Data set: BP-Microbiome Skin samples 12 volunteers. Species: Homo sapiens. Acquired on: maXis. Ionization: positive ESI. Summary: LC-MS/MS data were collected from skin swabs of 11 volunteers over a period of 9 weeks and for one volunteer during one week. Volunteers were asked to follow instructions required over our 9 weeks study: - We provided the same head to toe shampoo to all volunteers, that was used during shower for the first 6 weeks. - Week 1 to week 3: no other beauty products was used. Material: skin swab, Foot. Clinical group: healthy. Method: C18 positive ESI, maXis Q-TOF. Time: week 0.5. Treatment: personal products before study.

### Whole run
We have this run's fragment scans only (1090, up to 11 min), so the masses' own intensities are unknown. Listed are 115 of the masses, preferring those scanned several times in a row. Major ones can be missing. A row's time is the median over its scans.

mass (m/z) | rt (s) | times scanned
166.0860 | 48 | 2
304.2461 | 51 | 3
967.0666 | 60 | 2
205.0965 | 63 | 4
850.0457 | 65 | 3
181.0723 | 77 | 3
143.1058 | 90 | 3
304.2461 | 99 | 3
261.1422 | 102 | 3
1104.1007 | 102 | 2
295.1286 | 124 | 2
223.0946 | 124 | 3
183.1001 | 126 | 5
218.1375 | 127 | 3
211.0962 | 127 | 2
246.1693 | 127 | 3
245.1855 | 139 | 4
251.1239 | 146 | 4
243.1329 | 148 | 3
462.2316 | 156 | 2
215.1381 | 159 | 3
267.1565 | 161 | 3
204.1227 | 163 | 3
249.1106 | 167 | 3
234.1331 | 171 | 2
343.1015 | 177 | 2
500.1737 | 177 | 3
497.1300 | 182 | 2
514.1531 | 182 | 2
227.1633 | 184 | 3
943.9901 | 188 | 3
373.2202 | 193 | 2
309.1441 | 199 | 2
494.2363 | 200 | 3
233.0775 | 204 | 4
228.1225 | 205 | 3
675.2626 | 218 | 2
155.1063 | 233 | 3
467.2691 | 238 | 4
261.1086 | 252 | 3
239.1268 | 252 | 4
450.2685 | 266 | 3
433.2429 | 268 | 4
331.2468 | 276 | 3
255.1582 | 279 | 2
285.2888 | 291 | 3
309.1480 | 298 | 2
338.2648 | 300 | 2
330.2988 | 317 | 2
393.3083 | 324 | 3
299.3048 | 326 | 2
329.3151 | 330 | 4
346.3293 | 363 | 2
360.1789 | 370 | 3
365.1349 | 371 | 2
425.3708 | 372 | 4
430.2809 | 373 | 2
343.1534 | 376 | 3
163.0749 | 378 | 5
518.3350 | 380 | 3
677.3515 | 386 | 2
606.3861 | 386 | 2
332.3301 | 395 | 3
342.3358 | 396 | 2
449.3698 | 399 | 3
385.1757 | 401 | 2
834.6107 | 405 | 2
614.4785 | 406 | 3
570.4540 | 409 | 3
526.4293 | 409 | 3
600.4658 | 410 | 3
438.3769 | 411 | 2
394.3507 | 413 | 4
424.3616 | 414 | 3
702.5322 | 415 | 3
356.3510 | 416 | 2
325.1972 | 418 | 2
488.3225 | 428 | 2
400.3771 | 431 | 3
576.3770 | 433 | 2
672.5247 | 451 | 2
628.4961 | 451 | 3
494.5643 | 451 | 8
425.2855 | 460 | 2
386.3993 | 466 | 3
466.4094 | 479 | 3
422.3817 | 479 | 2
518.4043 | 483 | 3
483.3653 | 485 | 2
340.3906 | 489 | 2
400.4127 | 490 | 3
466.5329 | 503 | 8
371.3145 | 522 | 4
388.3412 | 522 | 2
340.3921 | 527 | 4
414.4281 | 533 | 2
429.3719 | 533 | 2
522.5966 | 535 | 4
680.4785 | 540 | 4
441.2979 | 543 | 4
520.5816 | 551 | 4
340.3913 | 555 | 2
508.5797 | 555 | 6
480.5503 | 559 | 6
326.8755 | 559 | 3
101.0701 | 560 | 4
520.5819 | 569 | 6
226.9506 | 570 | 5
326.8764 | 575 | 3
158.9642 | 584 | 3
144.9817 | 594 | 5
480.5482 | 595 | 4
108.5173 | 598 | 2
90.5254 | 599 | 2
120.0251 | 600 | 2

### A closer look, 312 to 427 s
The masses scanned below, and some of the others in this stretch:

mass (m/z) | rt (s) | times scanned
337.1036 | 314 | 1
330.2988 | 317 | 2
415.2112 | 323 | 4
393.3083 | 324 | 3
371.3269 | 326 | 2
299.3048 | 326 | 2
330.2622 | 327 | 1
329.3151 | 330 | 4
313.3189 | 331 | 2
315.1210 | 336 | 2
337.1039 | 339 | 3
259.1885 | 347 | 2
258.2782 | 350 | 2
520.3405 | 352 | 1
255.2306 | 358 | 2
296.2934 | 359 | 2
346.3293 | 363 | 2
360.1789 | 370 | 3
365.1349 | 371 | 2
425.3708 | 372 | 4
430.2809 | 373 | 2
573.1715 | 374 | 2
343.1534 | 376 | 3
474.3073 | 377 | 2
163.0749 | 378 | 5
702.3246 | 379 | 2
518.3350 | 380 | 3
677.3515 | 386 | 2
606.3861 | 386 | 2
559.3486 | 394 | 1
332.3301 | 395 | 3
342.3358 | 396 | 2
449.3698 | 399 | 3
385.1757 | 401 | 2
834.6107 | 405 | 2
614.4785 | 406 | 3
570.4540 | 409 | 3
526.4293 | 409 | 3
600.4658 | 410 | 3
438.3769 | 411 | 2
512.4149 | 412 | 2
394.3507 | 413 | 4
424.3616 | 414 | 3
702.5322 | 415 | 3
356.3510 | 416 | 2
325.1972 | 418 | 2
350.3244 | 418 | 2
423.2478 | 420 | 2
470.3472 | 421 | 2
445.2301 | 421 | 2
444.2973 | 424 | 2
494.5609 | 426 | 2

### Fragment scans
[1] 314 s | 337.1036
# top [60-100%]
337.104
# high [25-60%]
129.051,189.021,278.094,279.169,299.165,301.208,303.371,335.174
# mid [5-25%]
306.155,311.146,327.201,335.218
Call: Ion formula probably C18H18NaO5+. Another ion of the same compound would help confirm this. Some main peaks are unassigned, so the spectrum may be mixed.

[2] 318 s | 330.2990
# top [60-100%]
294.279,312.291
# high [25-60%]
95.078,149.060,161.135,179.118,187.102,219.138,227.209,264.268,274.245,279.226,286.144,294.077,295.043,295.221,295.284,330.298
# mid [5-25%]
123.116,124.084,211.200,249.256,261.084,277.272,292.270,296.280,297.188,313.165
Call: Ion formula probably C19H40NO3+. Some main peaks are unassigned, so the spectrum may be mixed.

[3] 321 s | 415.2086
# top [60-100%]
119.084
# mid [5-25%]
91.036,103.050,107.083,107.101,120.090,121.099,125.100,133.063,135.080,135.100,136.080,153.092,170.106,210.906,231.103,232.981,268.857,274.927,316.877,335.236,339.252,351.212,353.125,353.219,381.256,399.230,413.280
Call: [M+Na]+ of C22H32O6; a weak lead is CC(=O)OCC(=CC(=O)O)CCC1C(C=O)=CC(O)C2C(C)(C)CCCC12C or something close to it. Class: Prenol lipids.
Ranked candidates for C22H32O6 [M+Na]+: CC(=O)OCC(=CC(=O)O)CCC1C(C=O)=CC(O)C2C(C)(C)CCCC12C (0.43); not listed (0.57)
Peaks: m/z 231.103 C14H15O3+ (C8H17NaO3 lost); m/z 153.092 C9H13O2+; m/z 135.100 C6H15O3+; m/z 135.080 C9H11O+; m/z 133.063 C7H10NaO+

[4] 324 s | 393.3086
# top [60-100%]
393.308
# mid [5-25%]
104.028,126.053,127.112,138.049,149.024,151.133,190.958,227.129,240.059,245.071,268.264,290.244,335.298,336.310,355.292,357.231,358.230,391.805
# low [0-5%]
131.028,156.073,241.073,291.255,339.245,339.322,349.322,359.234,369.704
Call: The ion is C21H42N2NaO3+. Another ion of the same compound would help confirm this.

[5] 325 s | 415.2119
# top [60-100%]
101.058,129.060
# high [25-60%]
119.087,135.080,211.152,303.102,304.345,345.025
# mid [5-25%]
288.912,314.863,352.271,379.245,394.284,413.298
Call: Ion formula probably C24H31O6+. This scan alone may not settle the call. Some main peaks are unassigned, so the spectrum may be mixed.

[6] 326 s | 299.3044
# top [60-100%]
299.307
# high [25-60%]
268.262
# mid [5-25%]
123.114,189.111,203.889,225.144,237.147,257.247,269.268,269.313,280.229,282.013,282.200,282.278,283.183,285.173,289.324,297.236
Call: Ion formula probably C18H39N2O+. This scan alone may not settle the call.

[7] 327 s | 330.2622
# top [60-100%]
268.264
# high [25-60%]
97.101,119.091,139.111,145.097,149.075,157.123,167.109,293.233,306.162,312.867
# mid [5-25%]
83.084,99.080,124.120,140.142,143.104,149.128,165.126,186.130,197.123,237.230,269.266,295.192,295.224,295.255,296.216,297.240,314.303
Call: Ion formula probably C18H36NO4+.

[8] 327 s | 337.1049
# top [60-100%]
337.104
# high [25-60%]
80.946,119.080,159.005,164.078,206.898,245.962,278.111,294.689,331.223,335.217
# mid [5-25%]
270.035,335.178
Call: Ion formula probably C18H18NaO5+. Another ion of the same compound would help confirm this. Some main peaks are unassigned, so the spectrum may be mixed.

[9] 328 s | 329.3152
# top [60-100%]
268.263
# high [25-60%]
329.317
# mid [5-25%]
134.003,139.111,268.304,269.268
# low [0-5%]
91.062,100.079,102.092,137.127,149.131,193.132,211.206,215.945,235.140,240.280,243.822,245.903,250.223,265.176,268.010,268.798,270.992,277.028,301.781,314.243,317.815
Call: C19H41N2O2+; most likely C19H40N2O2 as [M+H]+. No structure assigned. This scan alone may not settle the call.
Ranked candidates for C19H40N2O2 [M+H]+: N,N-dimethyl-3-(tetradecanoylamino)propan-1-amine oxide, CCCCCCCCCCCCCC(=O)NCCC[N+](C)(C)[O-] (0.24); 6-(2-hydroxyethylamino)-N-undecylhexanamide, CCCCCCCCCCCNC(=O)CCCCCNCCO (0.04); not listed (0.72)
Peaks: m/z 329.317 C19H41N2O2+ (precursor); m/z 268.263 C17H34NO+ (C2H7NO lost); m/z 211.206 C14H27O+ (C5H14N2O lost); m/z 139.111 C9H15O+; m/z 102.092 C5H12NO+

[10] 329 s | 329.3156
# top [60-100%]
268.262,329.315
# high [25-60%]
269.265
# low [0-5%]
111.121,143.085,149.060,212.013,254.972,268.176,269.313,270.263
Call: C19H41N2O2+; most likely C19H40N2O2 as [M+H]+. No structure assigned. This scan alone may not settle the call.
Ranked candidates for C19H40N2O2 [M+H]+: N,N-dimethyl-3-(tetradecanoylamino)propan-1-amine oxide, CCCCCCCCCCCCCC(=O)NCCC[N+](C)(C)[O-] (0.27); not listed (0.73)
Peaks: m/z 329.315 C19H41N2O2+ (precursor); m/z 268.262 C17H34NO+ (C2H7NO lost)

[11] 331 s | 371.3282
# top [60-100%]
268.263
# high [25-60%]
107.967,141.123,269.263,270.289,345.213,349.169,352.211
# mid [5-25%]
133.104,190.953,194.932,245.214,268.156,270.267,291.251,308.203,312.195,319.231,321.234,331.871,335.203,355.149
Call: Ion formula probably C21H43N2O3+. This scan alone may not settle the call. Some main peaks are unassigned, so the spectrum may be mixed.

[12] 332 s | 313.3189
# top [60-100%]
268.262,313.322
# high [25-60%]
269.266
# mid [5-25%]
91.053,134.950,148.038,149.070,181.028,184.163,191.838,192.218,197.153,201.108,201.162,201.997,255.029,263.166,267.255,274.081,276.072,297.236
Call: Ion formula probably C19H41N2O+. This scan alone may not settle the call.

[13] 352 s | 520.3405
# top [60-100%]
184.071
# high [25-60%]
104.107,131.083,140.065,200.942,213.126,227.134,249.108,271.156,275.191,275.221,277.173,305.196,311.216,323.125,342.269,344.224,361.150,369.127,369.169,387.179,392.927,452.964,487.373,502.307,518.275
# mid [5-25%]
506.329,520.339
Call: Level 3: LPC 18:2 | C26H50NO7P | [M+H]+.
Peaks: m/z 520.339 C26H51NO7P+ (precursor); m/z 323.125 C13H24O7P+ (C13H27N lost); m/z 275.221 C15H31O4+; m/z 104.107 C5H14NO+

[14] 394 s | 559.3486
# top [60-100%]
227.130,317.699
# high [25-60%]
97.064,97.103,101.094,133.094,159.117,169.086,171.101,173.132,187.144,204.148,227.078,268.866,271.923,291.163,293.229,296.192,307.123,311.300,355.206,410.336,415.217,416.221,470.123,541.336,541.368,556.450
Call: Losses from the precursor: H2O to 541.336. Low-mass fragments fit 159.117 C12H15+.

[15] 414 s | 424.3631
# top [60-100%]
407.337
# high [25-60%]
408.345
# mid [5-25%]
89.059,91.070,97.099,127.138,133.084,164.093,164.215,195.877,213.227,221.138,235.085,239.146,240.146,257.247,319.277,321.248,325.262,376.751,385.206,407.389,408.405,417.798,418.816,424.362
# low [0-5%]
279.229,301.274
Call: [M+NH4]+ of C22H46O6; a weak lead is Laureth-5, CCCCCCCCCCCCOCCOCCOCCOCCOCCO or something close to it. This scan alone may not settle the call.
Peaks: m/z 424.362 C22H50NO6+ (precursor); m/z 407.337 C22H47O6+ (NH3 lost); m/z 164.093 C6H14NO4+

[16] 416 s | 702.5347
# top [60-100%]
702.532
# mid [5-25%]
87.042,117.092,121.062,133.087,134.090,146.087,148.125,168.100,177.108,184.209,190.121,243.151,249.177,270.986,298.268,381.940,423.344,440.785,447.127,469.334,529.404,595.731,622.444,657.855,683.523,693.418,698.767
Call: Ion formula probably C35H76NO12+. This scan alone may not settle the call.

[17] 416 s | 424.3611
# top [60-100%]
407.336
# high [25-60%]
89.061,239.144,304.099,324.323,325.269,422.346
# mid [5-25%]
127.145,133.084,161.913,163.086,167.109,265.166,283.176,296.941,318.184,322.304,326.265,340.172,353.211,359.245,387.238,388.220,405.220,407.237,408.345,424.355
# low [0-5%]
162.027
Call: Ion formula probably C22H50NO6+. This scan alone may not settle the call. Some main peaks are unassigned, so the spectrum may be mixed.

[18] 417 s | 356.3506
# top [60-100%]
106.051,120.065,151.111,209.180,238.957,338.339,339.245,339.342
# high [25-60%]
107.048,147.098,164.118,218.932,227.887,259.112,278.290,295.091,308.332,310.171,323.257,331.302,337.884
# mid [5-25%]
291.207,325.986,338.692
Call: Ion formula probably C22H46NO2+. This scan alone may not settle the call. Some main peaks are unassigned, so the spectrum may be mixed.

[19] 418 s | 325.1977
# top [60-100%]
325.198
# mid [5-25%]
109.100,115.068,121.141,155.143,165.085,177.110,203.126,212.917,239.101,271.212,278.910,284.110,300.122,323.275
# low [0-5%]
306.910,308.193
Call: The ion is C16H30NaO5+. Another ion of the same compound would help confirm this.

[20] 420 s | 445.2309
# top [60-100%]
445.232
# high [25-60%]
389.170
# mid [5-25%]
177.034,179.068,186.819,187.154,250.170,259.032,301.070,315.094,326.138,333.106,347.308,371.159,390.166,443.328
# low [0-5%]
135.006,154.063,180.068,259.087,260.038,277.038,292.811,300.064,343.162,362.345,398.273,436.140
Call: Ion formula probably C20H39NaO7P+. Another ion of the same compound would help confirm this.

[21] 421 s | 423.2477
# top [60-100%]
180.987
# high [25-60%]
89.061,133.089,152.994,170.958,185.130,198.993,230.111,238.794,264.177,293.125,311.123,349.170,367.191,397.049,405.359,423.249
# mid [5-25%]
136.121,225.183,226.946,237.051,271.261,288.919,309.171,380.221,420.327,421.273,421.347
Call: Ion formula probably C20H40O7P+. This scan alone may not settle the call. Some main peaks are unassigned, so the spectrum may be mixed.

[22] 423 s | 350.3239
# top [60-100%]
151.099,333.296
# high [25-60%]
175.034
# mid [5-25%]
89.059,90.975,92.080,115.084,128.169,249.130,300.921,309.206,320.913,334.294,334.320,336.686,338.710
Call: Ion formula probably C19H44NO4+. This scan alone may not settle the call.

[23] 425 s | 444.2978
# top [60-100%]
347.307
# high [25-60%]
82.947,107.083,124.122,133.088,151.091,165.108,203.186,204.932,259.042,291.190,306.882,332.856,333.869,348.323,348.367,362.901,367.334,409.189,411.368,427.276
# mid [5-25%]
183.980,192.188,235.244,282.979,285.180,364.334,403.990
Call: The ion is C20H46NO7S+. This scan alone may not settle the call. Some main peaks are unassigned, so the spectrum may be mixed.

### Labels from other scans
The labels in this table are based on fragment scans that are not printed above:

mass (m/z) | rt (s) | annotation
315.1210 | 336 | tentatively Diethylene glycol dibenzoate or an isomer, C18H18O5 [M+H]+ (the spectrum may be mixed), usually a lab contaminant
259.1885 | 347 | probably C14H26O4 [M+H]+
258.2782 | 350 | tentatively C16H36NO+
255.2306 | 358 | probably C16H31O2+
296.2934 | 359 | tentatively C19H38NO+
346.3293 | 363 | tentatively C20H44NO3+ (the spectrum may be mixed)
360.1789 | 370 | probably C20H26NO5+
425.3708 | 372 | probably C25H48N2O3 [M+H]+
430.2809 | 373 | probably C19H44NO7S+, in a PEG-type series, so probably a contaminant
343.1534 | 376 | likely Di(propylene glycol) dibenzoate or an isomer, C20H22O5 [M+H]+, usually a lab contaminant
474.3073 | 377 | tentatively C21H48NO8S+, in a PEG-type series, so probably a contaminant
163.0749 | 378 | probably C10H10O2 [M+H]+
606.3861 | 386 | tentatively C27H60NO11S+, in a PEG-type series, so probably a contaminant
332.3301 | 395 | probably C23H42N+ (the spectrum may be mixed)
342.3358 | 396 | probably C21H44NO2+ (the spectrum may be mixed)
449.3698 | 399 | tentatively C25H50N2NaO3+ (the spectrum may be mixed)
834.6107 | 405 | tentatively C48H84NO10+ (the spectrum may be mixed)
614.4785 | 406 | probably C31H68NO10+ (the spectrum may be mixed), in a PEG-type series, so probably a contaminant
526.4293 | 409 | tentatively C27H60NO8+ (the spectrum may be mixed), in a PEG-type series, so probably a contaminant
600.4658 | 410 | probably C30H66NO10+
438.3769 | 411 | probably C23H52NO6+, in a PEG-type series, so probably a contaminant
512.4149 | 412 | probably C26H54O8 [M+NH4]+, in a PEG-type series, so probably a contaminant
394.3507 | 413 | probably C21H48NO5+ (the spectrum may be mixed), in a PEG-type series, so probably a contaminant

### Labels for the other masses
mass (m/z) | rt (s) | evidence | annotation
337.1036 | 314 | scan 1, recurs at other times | tentatively C18H18NaO5+ (the spectrum may be mixed) (perhaps background, or a peak's tail)
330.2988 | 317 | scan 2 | tentatively C19H40NO3+ (the spectrum may be mixed)
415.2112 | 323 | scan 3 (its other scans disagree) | tentatively CC(=O)OCC(=CC(=O)O)CCC1C(C=O)=CC(O)C2C(C)(C)CCCC12C or an isomer, C22H32O6 [M+Na]+
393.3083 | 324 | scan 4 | probably C21H42N2NaO3+
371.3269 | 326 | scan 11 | tentatively C21H43N2O3+ (the spectrum may be mixed)
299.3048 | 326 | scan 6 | tentatively C18H39N2O+
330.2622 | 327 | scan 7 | tentatively C18H36NO4+
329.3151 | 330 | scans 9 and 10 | probably C19H40N2O2 [M+H]+
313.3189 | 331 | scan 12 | tentatively C19H41N2O+
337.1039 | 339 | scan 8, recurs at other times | tentatively C18H18NaO5+ (the spectrum may be mixed) (perhaps background, or a peak's tail)
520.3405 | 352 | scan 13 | LPC 18:2, C26H50NO7P [M+H]+
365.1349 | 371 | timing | probably [M+Na]+ of the molecule that gives 343.1534 (likely Di(propylene glycol) dibenzoate or an isomer), usually a lab contaminant
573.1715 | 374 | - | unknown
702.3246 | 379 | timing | probably [2M+NH4]+ of the molecule that gives 343.1534 (likely Di(propylene glycol) dibenzoate or an isomer), usually a lab contaminant
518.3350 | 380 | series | probably a PEG-type polymer or detergent, one of a series 44.026 Da apart in neutral mass
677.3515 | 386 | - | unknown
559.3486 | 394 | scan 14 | unknown
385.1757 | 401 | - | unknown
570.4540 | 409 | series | probably a PEG-type polymer or detergent, one of a series 44.026 Da apart in neutral mass
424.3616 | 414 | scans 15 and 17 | tentatively Laureth-5 or an isomer, C22H46O6 [M+NH4]+, usually a lab contaminant
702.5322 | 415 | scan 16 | tentatively C35H76NO12+, in a PEG-type series, so probably a contaminant
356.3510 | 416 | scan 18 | tentatively C22H46NO2+ (the spectrum may be mixed)
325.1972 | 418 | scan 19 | probably C16H30NaO5+
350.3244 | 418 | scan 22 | tentatively C19H44NO4+, in a PEG-type series, so probably a contaminant
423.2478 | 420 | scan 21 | tentatively C20H40O7P+ (the spectrum may be mixed)
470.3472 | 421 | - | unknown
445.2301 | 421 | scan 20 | tentatively C20H39NaO7P+
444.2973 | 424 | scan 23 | probably C20H46NO7S+ (the spectrum may be mixed), in a PEG-type series, so probably a contaminant
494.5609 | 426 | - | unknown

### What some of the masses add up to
- At 376 s, 3 masses probably come from one molecule, likely Di(propylene glycol) dibenzoate or an isomer (C20H22O5), usually a lab contaminant: 343.1534 [M+H]+, 365.1349 [M+Na]+ and 702.3246 [2M+NH4]+.